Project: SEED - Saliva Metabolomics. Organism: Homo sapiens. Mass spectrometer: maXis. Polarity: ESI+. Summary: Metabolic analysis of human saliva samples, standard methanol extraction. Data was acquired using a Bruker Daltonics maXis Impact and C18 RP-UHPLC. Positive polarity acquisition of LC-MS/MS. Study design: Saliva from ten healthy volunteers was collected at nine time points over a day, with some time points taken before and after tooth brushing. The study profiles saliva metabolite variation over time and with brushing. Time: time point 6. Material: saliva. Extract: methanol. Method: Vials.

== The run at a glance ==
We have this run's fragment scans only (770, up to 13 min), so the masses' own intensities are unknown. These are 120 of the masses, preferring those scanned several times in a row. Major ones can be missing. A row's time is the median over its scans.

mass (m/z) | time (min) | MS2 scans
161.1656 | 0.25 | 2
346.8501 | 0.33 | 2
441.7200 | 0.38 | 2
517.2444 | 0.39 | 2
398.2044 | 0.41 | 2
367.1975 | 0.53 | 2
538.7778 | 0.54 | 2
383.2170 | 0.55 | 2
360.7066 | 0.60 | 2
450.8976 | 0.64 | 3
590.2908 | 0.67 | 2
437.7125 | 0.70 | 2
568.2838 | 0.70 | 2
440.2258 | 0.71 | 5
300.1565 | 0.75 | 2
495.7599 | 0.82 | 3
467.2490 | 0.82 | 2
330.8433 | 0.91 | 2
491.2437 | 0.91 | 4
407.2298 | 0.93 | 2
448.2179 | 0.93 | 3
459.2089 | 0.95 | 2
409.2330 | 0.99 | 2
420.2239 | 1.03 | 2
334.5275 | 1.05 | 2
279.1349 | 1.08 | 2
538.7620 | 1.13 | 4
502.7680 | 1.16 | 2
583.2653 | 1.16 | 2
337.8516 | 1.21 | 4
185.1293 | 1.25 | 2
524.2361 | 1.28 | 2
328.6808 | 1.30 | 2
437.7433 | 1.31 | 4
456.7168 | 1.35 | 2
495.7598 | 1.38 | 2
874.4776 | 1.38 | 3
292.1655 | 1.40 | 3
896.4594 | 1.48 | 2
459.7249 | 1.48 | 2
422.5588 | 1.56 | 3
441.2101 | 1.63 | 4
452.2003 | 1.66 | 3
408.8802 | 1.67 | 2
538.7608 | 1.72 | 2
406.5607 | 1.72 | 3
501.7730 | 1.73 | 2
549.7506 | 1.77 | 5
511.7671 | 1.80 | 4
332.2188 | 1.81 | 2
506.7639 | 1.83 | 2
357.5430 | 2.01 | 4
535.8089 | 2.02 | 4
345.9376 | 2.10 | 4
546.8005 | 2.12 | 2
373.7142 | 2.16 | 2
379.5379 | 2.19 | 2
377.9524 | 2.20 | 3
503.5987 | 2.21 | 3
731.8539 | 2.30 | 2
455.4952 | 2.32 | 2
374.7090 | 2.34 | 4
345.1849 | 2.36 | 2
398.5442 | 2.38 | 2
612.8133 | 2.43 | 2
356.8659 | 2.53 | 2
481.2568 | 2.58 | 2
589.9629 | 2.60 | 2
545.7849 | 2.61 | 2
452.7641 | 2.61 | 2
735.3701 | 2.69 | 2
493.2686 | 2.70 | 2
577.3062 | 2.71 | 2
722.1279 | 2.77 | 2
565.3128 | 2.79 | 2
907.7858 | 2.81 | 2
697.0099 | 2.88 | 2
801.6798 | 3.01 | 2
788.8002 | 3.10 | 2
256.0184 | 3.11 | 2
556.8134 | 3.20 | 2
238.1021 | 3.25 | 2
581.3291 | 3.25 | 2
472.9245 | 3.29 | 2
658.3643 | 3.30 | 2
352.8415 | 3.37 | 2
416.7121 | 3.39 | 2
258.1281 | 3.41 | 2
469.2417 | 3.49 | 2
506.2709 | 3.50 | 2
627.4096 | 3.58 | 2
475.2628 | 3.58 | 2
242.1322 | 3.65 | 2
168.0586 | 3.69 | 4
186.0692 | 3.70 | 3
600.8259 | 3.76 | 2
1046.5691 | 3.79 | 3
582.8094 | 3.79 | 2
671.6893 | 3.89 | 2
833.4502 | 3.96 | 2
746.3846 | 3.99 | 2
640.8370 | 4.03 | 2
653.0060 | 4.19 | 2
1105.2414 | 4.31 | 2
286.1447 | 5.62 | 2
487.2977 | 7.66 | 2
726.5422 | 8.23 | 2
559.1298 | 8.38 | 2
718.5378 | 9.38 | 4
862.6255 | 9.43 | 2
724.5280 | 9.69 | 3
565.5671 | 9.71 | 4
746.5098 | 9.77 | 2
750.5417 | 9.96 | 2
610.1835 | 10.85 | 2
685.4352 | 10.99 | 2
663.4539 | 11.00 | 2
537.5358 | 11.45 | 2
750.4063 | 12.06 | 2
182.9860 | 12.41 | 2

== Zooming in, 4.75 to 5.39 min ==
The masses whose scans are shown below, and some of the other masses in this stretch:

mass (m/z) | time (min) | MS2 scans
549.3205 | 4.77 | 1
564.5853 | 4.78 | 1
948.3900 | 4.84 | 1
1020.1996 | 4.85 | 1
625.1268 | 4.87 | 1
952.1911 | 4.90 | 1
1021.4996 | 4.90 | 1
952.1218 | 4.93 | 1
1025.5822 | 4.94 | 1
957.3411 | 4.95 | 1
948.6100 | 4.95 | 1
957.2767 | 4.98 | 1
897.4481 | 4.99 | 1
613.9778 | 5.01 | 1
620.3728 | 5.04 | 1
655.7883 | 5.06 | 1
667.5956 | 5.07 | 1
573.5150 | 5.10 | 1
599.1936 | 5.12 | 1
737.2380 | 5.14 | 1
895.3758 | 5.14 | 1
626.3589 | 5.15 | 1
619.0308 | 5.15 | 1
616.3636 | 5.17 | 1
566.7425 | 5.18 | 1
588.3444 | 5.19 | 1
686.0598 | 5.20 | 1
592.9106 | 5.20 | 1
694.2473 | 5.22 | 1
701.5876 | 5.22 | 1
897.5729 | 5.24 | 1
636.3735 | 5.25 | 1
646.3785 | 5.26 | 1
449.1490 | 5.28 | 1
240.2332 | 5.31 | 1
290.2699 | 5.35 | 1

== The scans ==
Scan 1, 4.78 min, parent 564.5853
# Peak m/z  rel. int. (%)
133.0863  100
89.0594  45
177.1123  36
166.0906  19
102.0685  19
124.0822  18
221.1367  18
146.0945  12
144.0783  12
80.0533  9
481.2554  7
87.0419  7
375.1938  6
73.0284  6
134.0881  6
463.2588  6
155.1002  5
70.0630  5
Fragments with one fitting formula: 89.0594 C4H9O2+, 73.0284 C3H5O2+. Formula: undetermined. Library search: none.

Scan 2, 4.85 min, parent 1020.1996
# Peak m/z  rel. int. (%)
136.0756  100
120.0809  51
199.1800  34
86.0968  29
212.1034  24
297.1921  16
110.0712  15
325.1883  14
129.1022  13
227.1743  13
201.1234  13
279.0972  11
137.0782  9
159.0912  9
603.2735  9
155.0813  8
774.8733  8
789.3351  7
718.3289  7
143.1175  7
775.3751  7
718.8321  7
Fragments with one fitting formula: 120.0809 C8H10N+, 110.0712 C5H8N3+, 86.0968 C5H12N+. Formula: undetermined. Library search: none.

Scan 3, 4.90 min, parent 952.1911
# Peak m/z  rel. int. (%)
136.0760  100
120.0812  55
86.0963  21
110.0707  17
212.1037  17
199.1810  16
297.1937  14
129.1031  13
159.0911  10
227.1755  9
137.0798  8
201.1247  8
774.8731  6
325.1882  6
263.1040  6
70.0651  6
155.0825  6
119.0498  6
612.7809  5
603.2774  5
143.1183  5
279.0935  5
Fragments with one fitting formula: 129.1031 C6H13N2O+, 120.0812 C8H10N+, 86.0963 C5H12N+, 70.0651 C4H8N+. Formula: undetermined. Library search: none.

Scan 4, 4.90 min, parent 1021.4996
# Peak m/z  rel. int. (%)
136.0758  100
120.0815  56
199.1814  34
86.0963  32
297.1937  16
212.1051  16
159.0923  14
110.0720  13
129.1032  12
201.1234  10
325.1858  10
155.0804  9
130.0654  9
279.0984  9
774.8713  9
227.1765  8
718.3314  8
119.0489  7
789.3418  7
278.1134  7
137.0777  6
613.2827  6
Fragments with one fitting formula: 159.0923 C10H11N2+, 130.0654 C9H8N+, 129.1032 C6H13N2O+, 120.0815 C8H10N+, 86.0963 C5H12N+. Formula: undetermined. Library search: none.

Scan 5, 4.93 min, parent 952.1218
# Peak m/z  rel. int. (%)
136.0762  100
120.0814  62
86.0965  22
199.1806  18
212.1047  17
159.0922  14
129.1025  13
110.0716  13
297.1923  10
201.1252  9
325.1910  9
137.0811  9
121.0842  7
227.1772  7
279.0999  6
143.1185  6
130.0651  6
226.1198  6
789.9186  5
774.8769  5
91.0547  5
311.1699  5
Fragments with one fitting formula: 159.0922 C10H11N2+, 130.0651 C9H8N+, 120.0814 C8H10N+, 91.0547 C7H7+, 86.0965 C5H12N+. Formula: undetermined. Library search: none.

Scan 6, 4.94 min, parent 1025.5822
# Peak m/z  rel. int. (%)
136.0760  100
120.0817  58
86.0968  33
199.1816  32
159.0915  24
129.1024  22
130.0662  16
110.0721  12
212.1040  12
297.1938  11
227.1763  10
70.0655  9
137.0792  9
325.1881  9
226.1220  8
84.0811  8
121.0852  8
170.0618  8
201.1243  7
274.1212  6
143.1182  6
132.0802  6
Fragments with one fitting formula: 159.0915 C10H11N2+, 130.0662 C9H8N+, 120.0817 C8H10N+, 86.0968 C5H12N+, 84.0811 C5H10N+, 70.0655 C4H8N+. Formula: undetermined. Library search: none.

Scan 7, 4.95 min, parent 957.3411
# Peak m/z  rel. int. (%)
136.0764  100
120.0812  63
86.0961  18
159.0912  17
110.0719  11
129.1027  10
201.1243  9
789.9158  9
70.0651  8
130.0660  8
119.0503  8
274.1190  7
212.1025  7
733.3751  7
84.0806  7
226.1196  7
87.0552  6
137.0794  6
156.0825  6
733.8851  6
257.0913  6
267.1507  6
Fragments with one fitting formula: 130.0660 C9H8N+, 120.0812 C8H10N+, 87.0552 C3H7N2O+, 86.0961 C5H12N+, 84.0806 C5H10N+, 70.0651 C4H8N+. Formula: undetermined. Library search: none.

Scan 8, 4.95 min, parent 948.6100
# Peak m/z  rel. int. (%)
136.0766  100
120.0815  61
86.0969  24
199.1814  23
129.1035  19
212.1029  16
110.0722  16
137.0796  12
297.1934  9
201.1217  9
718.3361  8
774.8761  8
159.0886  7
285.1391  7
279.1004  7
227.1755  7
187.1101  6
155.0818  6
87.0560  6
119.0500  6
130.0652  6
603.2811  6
Fragments with one fitting formula: 136.0766 C8H10NO+, 130.0652 C9H8N+, 129.1035 C6H13N2O+, 120.0815 C8H10N+, 87.0560 C3H7N2O+, 86.0969 C5H12N+. Formula: undetermined. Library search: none.

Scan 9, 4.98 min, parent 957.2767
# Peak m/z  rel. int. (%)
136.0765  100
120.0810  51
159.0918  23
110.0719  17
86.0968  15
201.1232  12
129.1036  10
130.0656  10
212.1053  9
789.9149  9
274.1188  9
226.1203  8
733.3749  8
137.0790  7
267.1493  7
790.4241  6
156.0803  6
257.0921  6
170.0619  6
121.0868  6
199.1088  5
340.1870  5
Fragments with one fitting formula: 159.0918 C10H11N2+, 136.0765 C8H10NO+, 130.0656 C9H8N+, 129.1036 C6H13N2O+, 120.0810 C8H10N+, 86.0968 C5H12N+. Formula: undetermined. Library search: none.

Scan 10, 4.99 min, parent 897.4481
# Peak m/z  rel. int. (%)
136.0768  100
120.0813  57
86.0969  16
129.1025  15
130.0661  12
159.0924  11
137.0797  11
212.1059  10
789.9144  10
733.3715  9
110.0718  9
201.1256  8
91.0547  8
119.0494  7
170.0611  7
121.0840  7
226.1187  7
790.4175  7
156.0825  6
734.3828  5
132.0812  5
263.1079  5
Fragments with one fitting formula: 159.0924 C10H11N2+, 136.0768 C8H10NO+, 132.0812 C9H10N+, 130.0661 C9H8N+, 120.0813 C8H10N+, 91.0547 C7H7+, 86.0969 C5H12N+. Formula: undetermined. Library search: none.

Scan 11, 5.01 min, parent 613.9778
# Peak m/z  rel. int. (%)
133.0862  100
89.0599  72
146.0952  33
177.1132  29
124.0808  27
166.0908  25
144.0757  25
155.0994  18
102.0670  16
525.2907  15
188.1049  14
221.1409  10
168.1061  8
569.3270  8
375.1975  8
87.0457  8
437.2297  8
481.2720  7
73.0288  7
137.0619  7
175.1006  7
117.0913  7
Fragments with one fitting formula: 89.0599 C4H9O2+, 73.0288 C3H5O2+. Formula: undetermined. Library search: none.

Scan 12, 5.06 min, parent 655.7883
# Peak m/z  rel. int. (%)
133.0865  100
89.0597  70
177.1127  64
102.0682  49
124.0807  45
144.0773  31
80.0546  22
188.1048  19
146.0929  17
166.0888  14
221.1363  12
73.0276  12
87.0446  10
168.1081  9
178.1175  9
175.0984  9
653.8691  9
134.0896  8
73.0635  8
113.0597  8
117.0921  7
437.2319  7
Fragments with one fitting formula: 117.0921 C6H13O2+, 89.0597 C4H9O2+, 87.0446 C4H7O2+. Formula: undetermined. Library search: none.

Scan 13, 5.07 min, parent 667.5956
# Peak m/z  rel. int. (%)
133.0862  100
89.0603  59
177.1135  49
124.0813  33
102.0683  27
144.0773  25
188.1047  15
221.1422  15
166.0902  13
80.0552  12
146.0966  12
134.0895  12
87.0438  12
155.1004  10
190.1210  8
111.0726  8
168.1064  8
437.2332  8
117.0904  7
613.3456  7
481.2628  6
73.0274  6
Fragments with one fitting formula: 146.0966 C10H12N+, 89.0603 C4H9O2+, 87.0438 C4H7O2+. Formula: undetermined. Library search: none.

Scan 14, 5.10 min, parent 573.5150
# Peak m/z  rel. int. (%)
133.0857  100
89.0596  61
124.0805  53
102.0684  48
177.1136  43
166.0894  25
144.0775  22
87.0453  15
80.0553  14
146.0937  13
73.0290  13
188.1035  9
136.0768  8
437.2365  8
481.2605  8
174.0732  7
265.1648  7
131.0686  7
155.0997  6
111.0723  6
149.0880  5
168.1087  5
Fragments with one fitting formula: 136.0768 C8H10NO+, 89.0596 C4H9O2+, 87.0453 C4H7O2+, 73.0290 C3H5O2+. Formula: undetermined. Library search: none.

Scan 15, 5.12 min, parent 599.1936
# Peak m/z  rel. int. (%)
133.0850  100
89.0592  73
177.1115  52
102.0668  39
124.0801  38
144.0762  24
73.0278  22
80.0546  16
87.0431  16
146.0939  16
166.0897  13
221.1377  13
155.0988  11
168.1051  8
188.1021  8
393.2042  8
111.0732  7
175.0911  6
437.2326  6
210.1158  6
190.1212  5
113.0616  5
Fragments with one fitting formula: 144.0762 C5H10N3O2+, 89.0592 C4H9O2+, 73.0278 C3H5O2+. Formula: undetermined. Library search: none.

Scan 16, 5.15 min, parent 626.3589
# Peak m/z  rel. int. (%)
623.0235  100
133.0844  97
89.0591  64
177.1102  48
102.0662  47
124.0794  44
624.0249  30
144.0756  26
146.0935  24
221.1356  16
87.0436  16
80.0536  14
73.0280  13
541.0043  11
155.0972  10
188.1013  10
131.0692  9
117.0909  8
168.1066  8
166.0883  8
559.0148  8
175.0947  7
Tentative composition C29H56NO11S+. The call may need more than this one scan. Some main peaks are unassigned, so the spectrum may be mixed.

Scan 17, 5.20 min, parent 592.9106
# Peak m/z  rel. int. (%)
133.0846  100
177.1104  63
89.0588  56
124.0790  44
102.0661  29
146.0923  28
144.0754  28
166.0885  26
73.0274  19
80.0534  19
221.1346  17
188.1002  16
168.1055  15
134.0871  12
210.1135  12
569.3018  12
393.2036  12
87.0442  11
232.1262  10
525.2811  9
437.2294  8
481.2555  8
Fragments with one fitting formula: 146.0923 C5H12N3O2+, 102.0661 C3H8N3O+, 87.0442 C4H7O2+. Formula: undetermined. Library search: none.

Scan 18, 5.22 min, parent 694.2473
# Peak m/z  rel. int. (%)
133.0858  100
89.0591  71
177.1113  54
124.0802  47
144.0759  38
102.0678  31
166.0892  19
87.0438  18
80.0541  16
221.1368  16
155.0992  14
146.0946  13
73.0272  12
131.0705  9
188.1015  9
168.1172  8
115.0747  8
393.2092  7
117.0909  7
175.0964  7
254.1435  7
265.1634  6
Fragments with one fitting formula: 89.0591 C4H9O2+, 87.0438 C4H7O2+. Formula: undetermined. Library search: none.

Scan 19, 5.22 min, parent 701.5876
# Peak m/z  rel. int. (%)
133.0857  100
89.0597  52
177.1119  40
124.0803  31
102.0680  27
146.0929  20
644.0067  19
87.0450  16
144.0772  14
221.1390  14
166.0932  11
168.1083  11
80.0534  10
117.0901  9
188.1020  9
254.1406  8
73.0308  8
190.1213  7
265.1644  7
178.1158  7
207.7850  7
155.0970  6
Fragments with one fitting formula: 89.0597 C4H9O2+, 87.0450 C4H7O2+. Formula: undetermined. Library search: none.

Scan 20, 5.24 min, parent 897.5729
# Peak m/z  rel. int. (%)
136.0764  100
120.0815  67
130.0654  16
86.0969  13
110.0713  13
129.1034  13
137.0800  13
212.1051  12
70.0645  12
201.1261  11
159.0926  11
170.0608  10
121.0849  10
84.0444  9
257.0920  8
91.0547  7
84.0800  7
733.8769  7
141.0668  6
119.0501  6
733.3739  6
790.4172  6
Fragments with one fitting formula: 130.0654 C9H8N+, 129.1034 C6H13N2O+, 120.0815 C8H10N+, 110.0713 C5H8N3+, 91.0547 C7H7+, 86.0969 C5H12N+, 84.0800 C5H10N+, 84.0444 C4H6NO+, 70.0645 C4H8N+. Formula: undetermined. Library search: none.

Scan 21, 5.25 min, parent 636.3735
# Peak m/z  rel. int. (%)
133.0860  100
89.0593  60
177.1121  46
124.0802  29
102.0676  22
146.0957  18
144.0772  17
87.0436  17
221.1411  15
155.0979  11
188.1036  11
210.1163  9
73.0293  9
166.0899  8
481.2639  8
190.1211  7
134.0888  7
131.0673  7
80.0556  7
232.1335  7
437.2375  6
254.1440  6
Fragments with one fitting formula: 89.0593 C4H9O2+, 87.0436 C4H7O2+, 73.0293 C3H5O2+. Formula: undetermined. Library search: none.

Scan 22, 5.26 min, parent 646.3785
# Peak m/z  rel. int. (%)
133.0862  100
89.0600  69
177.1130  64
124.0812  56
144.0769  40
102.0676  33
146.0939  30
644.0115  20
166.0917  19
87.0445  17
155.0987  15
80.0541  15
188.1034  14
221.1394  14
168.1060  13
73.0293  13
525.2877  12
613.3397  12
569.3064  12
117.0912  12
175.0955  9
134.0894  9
Tentative composition C32H56NO12+. The call may need more than this one scan.
Annotated peaks: 221.1394 C10H21O5+ | 177.1130 C8H17O4+ | 133.0862 C6H13O3+ | 117.0912 C6H13O2+ | 89.0600 C4H9O2+ | 87.0445 C4H7O2+ | 73.0293 C3H5O2+

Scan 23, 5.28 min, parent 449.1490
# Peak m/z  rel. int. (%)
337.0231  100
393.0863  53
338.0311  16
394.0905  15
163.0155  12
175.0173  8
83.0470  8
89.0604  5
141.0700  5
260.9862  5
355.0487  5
Tentatively CC(C)(C)c1ccc(OP2(=O)OCC3(COP(=O)(O)OC3)CO2)c(C(C)(C)C)c1 (C19H30O8P2, [M+H]+).
Annotated peaks: 393.0863 C15H23O8P2+ | 338.0311 C11H16O8P2+• | 337.0231 C11H15O8P2+ | 163.0155 C5H8O4P+ | 141.0700 C11H9+ | 89.0604 C4H9O2+
Structure candidates for C19H30O8P2 [M+H]+, most likely first: 54% CC(C)(C)c1ccc(OP2(=O)OCC3(COP(=O)(O)OC3)CO2)c(C(C)(C)C)c1 | 46% not listed

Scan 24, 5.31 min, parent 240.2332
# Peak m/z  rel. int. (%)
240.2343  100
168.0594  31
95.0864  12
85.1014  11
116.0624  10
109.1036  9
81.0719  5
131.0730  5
Tentative composition C15H30NO+.

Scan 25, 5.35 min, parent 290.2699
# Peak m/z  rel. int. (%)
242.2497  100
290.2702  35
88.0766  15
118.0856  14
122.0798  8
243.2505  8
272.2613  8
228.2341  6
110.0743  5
C16H36NO3+; most likely C16H35NO3 as [M+H]+. No structure assigned. Likely class: Organonitrogen compounds.
Annotated peaks: 290.2702 C16H36NO3+ (precursor) | 242.2497 C15H32NO+ | 228.2341 C14H30NO+ | 88.0766 C4H10NO+
Structure candidates for C16H35NO3 [M+H]+, most likely first: 46% N,N-bis(2-hydroxyethyl)dodecan-1-amine oxide, CCCCCCCCCCCC[N+]([O-])(CCO)CCO | 54% not listed

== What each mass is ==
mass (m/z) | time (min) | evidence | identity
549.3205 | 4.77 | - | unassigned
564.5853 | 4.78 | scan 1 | unassigned
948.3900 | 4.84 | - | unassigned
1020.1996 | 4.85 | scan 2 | unassigned
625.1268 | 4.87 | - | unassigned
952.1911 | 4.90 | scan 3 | unassigned
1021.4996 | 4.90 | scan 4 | unassigned
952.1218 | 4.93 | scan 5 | unassigned
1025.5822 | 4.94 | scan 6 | unassigned
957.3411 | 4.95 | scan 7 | unassigned
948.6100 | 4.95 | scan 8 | unassigned
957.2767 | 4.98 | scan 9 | unassigned
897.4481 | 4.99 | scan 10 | unassigned
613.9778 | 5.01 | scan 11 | unassigned
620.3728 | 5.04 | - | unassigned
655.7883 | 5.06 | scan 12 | unassigned
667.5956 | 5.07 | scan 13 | unassigned
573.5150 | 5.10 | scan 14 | unassigned
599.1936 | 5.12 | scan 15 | unassigned
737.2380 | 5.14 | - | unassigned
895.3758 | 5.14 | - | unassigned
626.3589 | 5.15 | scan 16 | tentatively C29H56NO11S+ (the spectrum may be mixed)
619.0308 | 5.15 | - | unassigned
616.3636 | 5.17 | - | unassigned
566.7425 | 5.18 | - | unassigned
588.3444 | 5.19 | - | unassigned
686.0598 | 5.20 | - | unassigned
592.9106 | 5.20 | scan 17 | unassigned
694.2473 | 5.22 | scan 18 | unassigned
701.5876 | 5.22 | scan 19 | unassigned
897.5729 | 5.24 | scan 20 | unassigned
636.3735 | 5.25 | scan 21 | unassigned
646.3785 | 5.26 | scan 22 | tentatively C32H56NO12+
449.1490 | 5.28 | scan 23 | tentatively CC(C)(C)c1ccc(OP2(=O)OCC3(COP(=O)(O)OC3)CO2)c(C(C)(C)C)c1, C19H30O8P2 [M+H]+, usually a lab contaminant
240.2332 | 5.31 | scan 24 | tentatively C15H30NO+
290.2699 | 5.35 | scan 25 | probably C16H35NO3 [M+H]+